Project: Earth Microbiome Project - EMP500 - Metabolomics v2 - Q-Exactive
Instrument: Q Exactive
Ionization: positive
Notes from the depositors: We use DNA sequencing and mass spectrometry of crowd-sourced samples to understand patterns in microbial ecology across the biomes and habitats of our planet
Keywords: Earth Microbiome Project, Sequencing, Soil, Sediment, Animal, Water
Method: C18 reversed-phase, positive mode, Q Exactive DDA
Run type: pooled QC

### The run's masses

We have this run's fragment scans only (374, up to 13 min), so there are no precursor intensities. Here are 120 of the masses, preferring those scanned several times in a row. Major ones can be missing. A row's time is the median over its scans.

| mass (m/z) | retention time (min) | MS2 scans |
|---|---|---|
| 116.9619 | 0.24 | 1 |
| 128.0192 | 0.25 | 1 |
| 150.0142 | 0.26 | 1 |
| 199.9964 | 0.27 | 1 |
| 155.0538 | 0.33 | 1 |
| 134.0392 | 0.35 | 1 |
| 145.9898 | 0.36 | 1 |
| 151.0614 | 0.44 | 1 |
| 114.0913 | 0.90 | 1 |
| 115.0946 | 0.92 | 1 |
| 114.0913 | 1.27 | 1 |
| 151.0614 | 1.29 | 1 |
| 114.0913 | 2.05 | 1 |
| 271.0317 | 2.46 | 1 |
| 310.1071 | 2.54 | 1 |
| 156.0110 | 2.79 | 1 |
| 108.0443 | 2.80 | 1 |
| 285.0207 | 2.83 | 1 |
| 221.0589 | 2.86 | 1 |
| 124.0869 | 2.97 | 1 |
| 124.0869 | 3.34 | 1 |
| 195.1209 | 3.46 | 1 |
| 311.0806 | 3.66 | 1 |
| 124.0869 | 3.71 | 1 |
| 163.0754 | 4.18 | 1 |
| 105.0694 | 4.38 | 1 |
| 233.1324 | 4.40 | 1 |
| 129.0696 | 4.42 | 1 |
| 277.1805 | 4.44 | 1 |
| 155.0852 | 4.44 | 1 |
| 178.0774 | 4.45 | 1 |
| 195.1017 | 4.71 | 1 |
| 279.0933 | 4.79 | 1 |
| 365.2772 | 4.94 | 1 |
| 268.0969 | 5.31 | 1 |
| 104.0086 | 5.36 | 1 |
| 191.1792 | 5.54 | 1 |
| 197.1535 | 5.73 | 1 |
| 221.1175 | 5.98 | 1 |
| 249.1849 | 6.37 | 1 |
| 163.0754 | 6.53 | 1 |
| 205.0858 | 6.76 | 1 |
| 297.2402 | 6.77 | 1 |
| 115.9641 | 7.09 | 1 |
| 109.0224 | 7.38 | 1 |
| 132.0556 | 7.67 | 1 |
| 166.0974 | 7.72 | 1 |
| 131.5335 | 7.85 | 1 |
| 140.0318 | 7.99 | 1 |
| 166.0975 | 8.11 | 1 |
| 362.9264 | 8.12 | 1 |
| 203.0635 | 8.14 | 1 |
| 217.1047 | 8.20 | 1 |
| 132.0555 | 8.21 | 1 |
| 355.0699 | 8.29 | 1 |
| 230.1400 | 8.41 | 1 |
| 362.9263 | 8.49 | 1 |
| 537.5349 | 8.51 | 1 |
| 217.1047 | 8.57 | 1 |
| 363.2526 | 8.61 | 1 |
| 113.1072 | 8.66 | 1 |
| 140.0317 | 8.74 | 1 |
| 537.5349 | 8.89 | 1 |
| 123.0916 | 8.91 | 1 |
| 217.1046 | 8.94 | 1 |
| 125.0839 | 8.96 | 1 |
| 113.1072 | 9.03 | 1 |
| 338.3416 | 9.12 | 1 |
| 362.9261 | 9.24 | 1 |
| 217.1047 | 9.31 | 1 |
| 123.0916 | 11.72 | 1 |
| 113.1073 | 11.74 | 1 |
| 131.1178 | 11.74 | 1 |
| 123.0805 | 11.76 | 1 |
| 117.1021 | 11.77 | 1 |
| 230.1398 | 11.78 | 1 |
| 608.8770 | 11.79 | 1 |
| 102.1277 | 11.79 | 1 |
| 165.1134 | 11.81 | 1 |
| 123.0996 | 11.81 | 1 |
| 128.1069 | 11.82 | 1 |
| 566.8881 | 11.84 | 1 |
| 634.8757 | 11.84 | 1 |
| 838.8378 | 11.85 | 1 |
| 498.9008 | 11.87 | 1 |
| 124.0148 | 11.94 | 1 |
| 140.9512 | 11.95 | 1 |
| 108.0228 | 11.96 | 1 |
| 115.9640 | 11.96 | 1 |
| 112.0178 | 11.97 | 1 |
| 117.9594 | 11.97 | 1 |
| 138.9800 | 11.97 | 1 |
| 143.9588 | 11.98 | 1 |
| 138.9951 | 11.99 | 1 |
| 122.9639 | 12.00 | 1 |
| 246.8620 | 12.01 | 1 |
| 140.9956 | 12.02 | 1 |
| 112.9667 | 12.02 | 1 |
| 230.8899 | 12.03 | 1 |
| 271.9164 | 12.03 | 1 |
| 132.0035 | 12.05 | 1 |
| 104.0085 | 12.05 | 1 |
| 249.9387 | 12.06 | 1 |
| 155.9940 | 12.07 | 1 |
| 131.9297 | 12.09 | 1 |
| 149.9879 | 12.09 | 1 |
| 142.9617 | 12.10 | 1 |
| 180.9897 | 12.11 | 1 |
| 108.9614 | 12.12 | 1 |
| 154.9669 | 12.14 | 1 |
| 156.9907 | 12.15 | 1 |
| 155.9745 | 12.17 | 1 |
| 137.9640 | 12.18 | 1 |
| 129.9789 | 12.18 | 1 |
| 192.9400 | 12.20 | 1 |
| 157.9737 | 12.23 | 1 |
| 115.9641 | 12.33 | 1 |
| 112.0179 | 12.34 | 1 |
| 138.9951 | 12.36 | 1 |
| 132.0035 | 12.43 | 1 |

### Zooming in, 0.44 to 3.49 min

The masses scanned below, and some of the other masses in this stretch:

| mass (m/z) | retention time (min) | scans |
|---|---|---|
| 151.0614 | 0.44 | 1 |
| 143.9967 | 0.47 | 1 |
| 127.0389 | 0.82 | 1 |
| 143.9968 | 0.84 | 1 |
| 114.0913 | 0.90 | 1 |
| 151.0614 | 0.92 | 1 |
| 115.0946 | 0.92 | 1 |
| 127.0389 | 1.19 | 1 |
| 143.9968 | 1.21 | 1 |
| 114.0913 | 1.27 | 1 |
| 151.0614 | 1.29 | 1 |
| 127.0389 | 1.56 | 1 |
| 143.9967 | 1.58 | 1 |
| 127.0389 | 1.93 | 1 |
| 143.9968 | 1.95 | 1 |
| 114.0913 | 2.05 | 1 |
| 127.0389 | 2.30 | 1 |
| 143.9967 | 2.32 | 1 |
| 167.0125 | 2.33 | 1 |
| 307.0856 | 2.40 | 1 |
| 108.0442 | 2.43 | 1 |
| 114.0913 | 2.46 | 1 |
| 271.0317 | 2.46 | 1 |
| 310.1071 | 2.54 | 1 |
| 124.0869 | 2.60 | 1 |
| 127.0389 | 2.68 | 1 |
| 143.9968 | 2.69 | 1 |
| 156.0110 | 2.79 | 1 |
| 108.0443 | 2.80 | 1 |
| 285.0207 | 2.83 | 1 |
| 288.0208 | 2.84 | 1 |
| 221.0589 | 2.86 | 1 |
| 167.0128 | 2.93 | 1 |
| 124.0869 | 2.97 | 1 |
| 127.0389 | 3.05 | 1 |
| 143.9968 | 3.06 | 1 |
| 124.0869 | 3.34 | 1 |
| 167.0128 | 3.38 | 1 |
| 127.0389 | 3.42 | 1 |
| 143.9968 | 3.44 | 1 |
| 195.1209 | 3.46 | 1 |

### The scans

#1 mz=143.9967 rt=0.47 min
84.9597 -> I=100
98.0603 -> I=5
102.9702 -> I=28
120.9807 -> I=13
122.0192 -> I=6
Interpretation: Likely inorganic or metal-containing ion.

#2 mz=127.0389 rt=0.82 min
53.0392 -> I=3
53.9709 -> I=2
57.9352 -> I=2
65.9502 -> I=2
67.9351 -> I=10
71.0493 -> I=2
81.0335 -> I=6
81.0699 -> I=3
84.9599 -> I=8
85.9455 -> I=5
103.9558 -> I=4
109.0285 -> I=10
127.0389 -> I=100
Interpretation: Ion formula C6H7O3+; adduct and structure open.

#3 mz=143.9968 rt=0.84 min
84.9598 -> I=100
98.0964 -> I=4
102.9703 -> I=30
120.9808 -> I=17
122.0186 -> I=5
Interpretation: Likely inorganic or metal-containing ion.

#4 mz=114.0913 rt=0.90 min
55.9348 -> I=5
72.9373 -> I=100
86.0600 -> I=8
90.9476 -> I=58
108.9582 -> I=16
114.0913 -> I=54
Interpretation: Best ion formula, uncertain: C6H12NO+. Some main peaks are unassigned, so the spectrum may be mixed.

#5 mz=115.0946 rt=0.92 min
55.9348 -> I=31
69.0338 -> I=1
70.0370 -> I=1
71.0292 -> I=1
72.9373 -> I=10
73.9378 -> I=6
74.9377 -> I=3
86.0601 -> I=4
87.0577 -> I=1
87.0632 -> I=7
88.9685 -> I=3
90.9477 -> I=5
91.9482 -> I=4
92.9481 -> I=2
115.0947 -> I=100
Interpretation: Ion formula C6H12NO+; adduct and structure open. What was isolated is the M+1 isotope of that ion.

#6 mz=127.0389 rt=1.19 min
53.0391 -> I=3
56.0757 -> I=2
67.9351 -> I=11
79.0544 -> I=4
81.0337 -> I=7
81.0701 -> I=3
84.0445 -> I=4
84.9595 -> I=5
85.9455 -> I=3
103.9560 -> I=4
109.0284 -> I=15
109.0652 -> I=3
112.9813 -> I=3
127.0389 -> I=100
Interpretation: Ion formula C6H7O3+; adduct and structure open.

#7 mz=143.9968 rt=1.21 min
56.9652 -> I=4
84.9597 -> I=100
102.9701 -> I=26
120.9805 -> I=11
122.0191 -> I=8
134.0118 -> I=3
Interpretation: Likely inorganic or metal-containing ion.

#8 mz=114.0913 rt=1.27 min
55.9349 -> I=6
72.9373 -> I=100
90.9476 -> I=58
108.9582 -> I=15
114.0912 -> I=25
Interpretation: Best ion formula, uncertain: C6H12NO+. Some main peaks are unassigned, so the spectrum may be mixed.

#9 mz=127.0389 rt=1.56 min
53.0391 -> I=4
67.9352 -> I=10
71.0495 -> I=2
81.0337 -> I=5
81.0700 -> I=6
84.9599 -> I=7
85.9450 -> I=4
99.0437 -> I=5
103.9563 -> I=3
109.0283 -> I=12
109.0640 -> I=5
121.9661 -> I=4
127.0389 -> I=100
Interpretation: Ion formula C6H7O3+; adduct and structure open.

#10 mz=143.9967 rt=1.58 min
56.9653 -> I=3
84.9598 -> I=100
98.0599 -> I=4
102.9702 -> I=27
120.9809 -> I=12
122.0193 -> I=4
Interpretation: Likely inorganic or metal-containing ion.

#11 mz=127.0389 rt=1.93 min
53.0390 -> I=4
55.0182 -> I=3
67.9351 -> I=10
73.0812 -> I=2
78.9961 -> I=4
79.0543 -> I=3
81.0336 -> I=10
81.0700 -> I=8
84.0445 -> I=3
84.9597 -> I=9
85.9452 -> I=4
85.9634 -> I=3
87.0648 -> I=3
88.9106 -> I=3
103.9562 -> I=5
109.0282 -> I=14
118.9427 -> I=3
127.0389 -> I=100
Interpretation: Ion formula C6H7O3+; adduct and structure open.

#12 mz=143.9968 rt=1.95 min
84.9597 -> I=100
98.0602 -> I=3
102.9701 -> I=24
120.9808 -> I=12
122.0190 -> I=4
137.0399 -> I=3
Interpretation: Likely inorganic or metal-containing ion.

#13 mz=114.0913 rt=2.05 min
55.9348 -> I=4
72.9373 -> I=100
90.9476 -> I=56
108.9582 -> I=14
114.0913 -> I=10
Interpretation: Best ion formula, uncertain: C6H12NO+. Some main peaks are unassigned, so the spectrum may be mixed.

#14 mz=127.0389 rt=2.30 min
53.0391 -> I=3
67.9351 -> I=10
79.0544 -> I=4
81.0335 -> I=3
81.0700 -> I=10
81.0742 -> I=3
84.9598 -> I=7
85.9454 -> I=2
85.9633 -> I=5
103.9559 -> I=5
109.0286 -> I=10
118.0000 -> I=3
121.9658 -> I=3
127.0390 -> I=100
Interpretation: Ion formula C6H7O3+; adduct and structure open.

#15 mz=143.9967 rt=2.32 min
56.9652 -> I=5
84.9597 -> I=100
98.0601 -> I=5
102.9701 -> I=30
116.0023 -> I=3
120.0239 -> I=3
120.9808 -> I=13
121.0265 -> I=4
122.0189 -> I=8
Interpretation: Likely inorganic or metal-containing ion.

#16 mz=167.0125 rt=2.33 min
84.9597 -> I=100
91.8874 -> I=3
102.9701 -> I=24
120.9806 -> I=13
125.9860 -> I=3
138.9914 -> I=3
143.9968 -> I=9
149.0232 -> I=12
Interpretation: Likely inorganic or metal-containing ion.

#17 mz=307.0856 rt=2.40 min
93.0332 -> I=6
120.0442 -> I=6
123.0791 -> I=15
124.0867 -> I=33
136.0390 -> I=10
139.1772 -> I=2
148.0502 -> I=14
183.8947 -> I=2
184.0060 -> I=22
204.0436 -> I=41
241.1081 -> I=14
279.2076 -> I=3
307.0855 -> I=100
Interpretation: Likely Cc1cc(C)nc(NS(=O)(=O)c2ccc(NC=O)cc2)n1 (C13H14N4O3S, [M+H]+).
Peaks: 93.0332 = C6H5O+ | 120.0442 = C7H6NO+ from *c1ccc(NC=O)cc1 | 123.0791 = C6H9N3+• | 124.0867 = C6H10N3+ from *Nc1nc(C)cc(C)n1 | 136.0390 = C7H6NO2+ (C6H9N3OS lost) | 148.0502 = C7H6N3O+ (C6H9NO2S lost) | 184.0060 = C7H6NO3S+ from *S(=O)(=O)c1ccc(NC=O)cc1 | 204.0436 = C6H10N3O3S+ (C7H5N lost) | 241.1081 = C13H13N4O+ (H2O2S lost) | 307.0855 = C13H15N4O3S+ (precursor)
Structure candidates for C13H14N4O3S [M+H]+, most likely first: Cc1cc(C)nc(NS(=O)(=O)c2ccc(NC=O)cc2)n1 72% | not listed 28%

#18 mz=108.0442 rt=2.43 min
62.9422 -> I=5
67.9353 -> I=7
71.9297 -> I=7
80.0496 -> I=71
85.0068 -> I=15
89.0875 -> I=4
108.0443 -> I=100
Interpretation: Ion C6H6NO+, likely [M+H]+ of C6H5NO; structure open.
Peaks: 80.0496 = C5H6N+ (CO lost) | 108.0443 = C6H6NO+ (precursor)

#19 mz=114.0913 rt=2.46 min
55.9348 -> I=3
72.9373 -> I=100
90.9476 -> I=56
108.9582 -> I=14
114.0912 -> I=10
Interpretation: Best ion formula, uncertain: C6H12NO+. Some main peaks are unassigned, so the spectrum may be mixed.

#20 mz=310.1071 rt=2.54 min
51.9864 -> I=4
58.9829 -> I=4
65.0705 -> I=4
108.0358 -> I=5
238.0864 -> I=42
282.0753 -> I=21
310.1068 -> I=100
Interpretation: Ion C18H16NO4+, likely [M+H]+ of C18H15NO4; structure open.
Peaks: 238.0864 = C15H12NO2+ (C3H4O2 lost) | 282.0753 = C16H12NO4+ (C2H4 lost) | 310.1068 = C18H16NO4+ (precursor)
Structure candidates for C18H15NO4 [M+H]+, most likely first: ethyl 4-(1,3-dioxo-4H-isoquinolin-2-yl)benzoate, CCOC(=O)c1ccc(N2C(=O)Cc3ccccc3C2=O)cc1 34% | ethyl 2-(4-hydroxyphenyl)-4-oxoquinoline-1-carboxylate, CCOC(=O)n1c(-c2ccc(O)cc2)cc(=O)c2ccccc21 7% | CCn1c(-c2cccc(O)c2)cc(=O)c2cc(C(=O)O)ccc21 7% | not listed 52%

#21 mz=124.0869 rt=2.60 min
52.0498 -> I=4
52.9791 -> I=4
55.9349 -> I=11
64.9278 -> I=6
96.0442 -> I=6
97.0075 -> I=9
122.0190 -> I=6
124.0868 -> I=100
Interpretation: Ion formula C6H10N3+; adduct and structure open. This scan alone may not settle the call.

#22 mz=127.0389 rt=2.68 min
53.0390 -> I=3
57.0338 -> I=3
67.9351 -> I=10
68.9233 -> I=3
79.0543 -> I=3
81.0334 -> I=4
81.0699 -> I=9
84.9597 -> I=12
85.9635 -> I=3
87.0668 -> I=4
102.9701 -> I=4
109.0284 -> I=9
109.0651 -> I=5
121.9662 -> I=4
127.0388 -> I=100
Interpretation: Ion formula C6H7O3+; adduct and structure open.

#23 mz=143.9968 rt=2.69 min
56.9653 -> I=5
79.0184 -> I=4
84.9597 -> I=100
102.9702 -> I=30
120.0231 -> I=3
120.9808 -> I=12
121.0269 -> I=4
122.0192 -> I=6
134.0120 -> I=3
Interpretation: Likely inorganic or metal-containing ion.

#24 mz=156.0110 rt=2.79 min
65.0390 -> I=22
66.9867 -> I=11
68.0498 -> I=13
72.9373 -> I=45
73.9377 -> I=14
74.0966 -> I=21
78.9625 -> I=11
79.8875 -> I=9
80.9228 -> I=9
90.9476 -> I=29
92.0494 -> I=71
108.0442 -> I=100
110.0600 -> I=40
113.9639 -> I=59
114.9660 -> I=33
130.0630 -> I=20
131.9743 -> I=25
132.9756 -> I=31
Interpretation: Ion C6H6NO2S+, likely [M+H]+ of C6H5NO2S; structure open.

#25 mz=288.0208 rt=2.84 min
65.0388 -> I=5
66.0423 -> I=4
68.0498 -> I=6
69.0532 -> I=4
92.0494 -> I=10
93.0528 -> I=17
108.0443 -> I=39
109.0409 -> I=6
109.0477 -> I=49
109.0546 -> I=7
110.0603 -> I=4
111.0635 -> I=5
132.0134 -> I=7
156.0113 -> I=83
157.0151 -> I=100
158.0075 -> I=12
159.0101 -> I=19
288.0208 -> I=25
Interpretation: [M+H]+ of C10H10ClN3O3S; best candidate, uncertain: Cc1onc(NS(=O)(=O)c2ccc(N)cc2)c1Cl.
Peaks: 65.0388 = C5H5+ | 68.0498 = C4H6N+ | 92.0494 = C6H6N+ (C4H5ClN2O3S lost) | 108.0443 = C6H6NO+ (C4H5ClN2O2S lost) | 110.0603 = C6H8NO+ (C4H3ClN2O2S lost) | 156.0113 = C6H6NO2S+ (C4H5ClN2O lost) | 288.0208 = C10H11ClN3O3S+ (precursor)
Structure candidates for C10H10ClN3O3S [M+H]+, most likely first: Cc1onc(NS(=O)(=O)c2ccc(N)cc2)c1Cl 64% | not listed 36%

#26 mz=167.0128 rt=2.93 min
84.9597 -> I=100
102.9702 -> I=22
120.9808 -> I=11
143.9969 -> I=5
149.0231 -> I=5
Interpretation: Likely inorganic or metal-containing ion.

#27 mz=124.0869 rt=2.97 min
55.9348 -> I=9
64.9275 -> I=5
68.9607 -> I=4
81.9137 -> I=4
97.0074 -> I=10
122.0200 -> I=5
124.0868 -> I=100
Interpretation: Best ion formula, uncertain: C6H10N3+. This scan alone may not settle the call.

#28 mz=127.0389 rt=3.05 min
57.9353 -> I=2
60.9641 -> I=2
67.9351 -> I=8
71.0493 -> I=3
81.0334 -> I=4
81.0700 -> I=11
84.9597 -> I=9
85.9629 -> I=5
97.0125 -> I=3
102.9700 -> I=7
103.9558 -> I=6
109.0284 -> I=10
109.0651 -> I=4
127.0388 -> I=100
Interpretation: Ion formula C6H7O3+; adduct and structure open.

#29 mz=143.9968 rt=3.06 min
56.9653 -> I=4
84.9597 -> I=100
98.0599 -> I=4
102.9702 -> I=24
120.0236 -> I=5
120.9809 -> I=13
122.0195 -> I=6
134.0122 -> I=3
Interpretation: Likely inorganic or metal-containing ion.

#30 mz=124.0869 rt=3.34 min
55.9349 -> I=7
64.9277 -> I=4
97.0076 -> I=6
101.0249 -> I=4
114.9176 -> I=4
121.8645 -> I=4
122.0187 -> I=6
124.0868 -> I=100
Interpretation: Best ion formula, uncertain: C6H10N3+. This scan alone may not settle the call.

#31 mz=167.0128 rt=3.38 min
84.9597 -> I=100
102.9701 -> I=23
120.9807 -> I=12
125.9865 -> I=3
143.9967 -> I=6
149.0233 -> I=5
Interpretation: Likely inorganic or metal-containing ion.

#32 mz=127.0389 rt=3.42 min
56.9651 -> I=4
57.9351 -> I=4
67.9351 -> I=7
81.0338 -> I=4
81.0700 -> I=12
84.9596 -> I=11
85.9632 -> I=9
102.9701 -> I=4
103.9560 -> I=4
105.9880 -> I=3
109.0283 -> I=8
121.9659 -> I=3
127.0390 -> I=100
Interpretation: Ion formula C6H7O3+; adduct and structure open.

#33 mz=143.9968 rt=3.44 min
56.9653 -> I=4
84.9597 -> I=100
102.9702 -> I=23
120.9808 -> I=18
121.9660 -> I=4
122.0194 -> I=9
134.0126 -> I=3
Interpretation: Likely inorganic or metal-containing ion.

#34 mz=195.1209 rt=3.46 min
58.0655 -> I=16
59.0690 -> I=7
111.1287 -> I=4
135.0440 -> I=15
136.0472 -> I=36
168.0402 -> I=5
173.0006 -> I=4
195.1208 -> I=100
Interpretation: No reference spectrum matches. Formula: undetermined. Neutral losses: C3H9N to 136.0472. By mass alone: 58.0655 C3H8N+.

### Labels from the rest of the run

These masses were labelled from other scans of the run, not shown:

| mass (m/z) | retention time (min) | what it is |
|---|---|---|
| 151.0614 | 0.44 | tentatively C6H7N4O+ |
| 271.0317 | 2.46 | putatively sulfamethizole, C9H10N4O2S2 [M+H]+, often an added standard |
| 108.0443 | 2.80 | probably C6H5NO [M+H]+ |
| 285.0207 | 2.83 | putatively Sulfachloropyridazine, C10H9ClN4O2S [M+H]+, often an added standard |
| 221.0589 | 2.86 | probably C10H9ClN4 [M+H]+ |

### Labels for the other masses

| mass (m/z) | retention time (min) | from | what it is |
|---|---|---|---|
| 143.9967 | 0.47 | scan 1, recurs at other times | probably an inorganic or metal-containing ion (perhaps background, or a peak's tail) |
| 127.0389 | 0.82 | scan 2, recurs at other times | probably C6H7O3+ (perhaps background, or a peak's tail) |
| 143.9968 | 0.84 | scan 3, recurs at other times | probably an inorganic or metal-containing ion (perhaps background, or a peak's tail) |
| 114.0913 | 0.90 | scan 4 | tentatively C6H12NO+ (the spectrum may be mixed) |
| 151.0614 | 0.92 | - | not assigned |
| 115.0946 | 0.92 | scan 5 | perhaps an isotope peak of C6H12NO+ |
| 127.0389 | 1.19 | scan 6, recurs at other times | probably C6H7O3+ (perhaps background, or a peak's tail) |
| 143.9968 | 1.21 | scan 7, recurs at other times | probably an inorganic or metal-containing ion (perhaps background, or a peak's tail) |
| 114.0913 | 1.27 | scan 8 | tentatively C6H12NO+ (the spectrum may be mixed) |
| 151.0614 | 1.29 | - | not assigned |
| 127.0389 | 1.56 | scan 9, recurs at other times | probably C6H7O3+ (perhaps background, or a peak's tail) |
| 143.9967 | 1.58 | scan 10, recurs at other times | probably an inorganic or metal-containing ion (perhaps background, or a peak's tail) |
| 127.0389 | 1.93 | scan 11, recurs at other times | probably C6H7O3+ (perhaps background, or a peak's tail) |
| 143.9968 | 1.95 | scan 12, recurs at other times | probably an inorganic or metal-containing ion (perhaps background, or a peak's tail) |
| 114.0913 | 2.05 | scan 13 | tentatively C6H12NO+ (the spectrum may be mixed) |
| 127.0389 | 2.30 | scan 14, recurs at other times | probably C6H7O3+ (perhaps background, or a peak's tail) |
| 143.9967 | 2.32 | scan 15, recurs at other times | probably an inorganic or metal-containing ion (perhaps background, or a peak's tail) |
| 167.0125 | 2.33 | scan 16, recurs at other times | probably an inorganic or metal-containing ion (perhaps background, or a peak's tail) |
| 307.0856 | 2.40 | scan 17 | likely Cc1cc(C)nc(NS(=O)(=O)c2ccc(NC=O)cc2)n1, C13H14N4O3S [M+H]+ |
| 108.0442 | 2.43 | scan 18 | probably C6H5NO [M+H]+ |
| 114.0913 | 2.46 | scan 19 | tentatively C6H12NO+ (the spectrum may be mixed) |
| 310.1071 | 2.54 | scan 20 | probably C18H15NO4 [M+H]+ |
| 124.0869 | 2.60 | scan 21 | probably C6H10N3+ |
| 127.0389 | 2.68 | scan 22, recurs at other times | probably C6H7O3+ (perhaps background, or a peak's tail) |
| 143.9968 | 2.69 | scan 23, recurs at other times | probably an inorganic or metal-containing ion (perhaps background, or a peak's tail) |
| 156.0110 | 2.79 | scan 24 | probably C6H5NO2S [M+H]+ |
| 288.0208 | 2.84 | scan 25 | tentatively Cc1onc(NS(=O)(=O)c2ccc(N)cc2)c1Cl, C10H10ClN3O3S [M+H]+, often an added standard |
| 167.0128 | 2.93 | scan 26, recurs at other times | probably an inorganic or metal-containing ion (perhaps background, or a peak's tail) |
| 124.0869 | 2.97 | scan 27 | tentatively C6H10N3+ |
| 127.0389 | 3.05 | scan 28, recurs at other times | probably C6H7O3+ (perhaps background, or a peak's tail) |
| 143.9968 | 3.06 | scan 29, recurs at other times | probably an inorganic or metal-containing ion (perhaps background, or a peak's tail) |
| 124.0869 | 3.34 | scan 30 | tentatively C6H10N3+ |
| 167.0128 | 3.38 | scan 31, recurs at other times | probably an inorganic or metal-containing ion (perhaps background, or a peak's tail) |
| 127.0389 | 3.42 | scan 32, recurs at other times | probably C6H7O3+ (perhaps background, or a peak's tail) |
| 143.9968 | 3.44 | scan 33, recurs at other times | probably an inorganic or metal-containing ion (perhaps background, or a peak's tail) |
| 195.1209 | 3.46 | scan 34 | not assigned |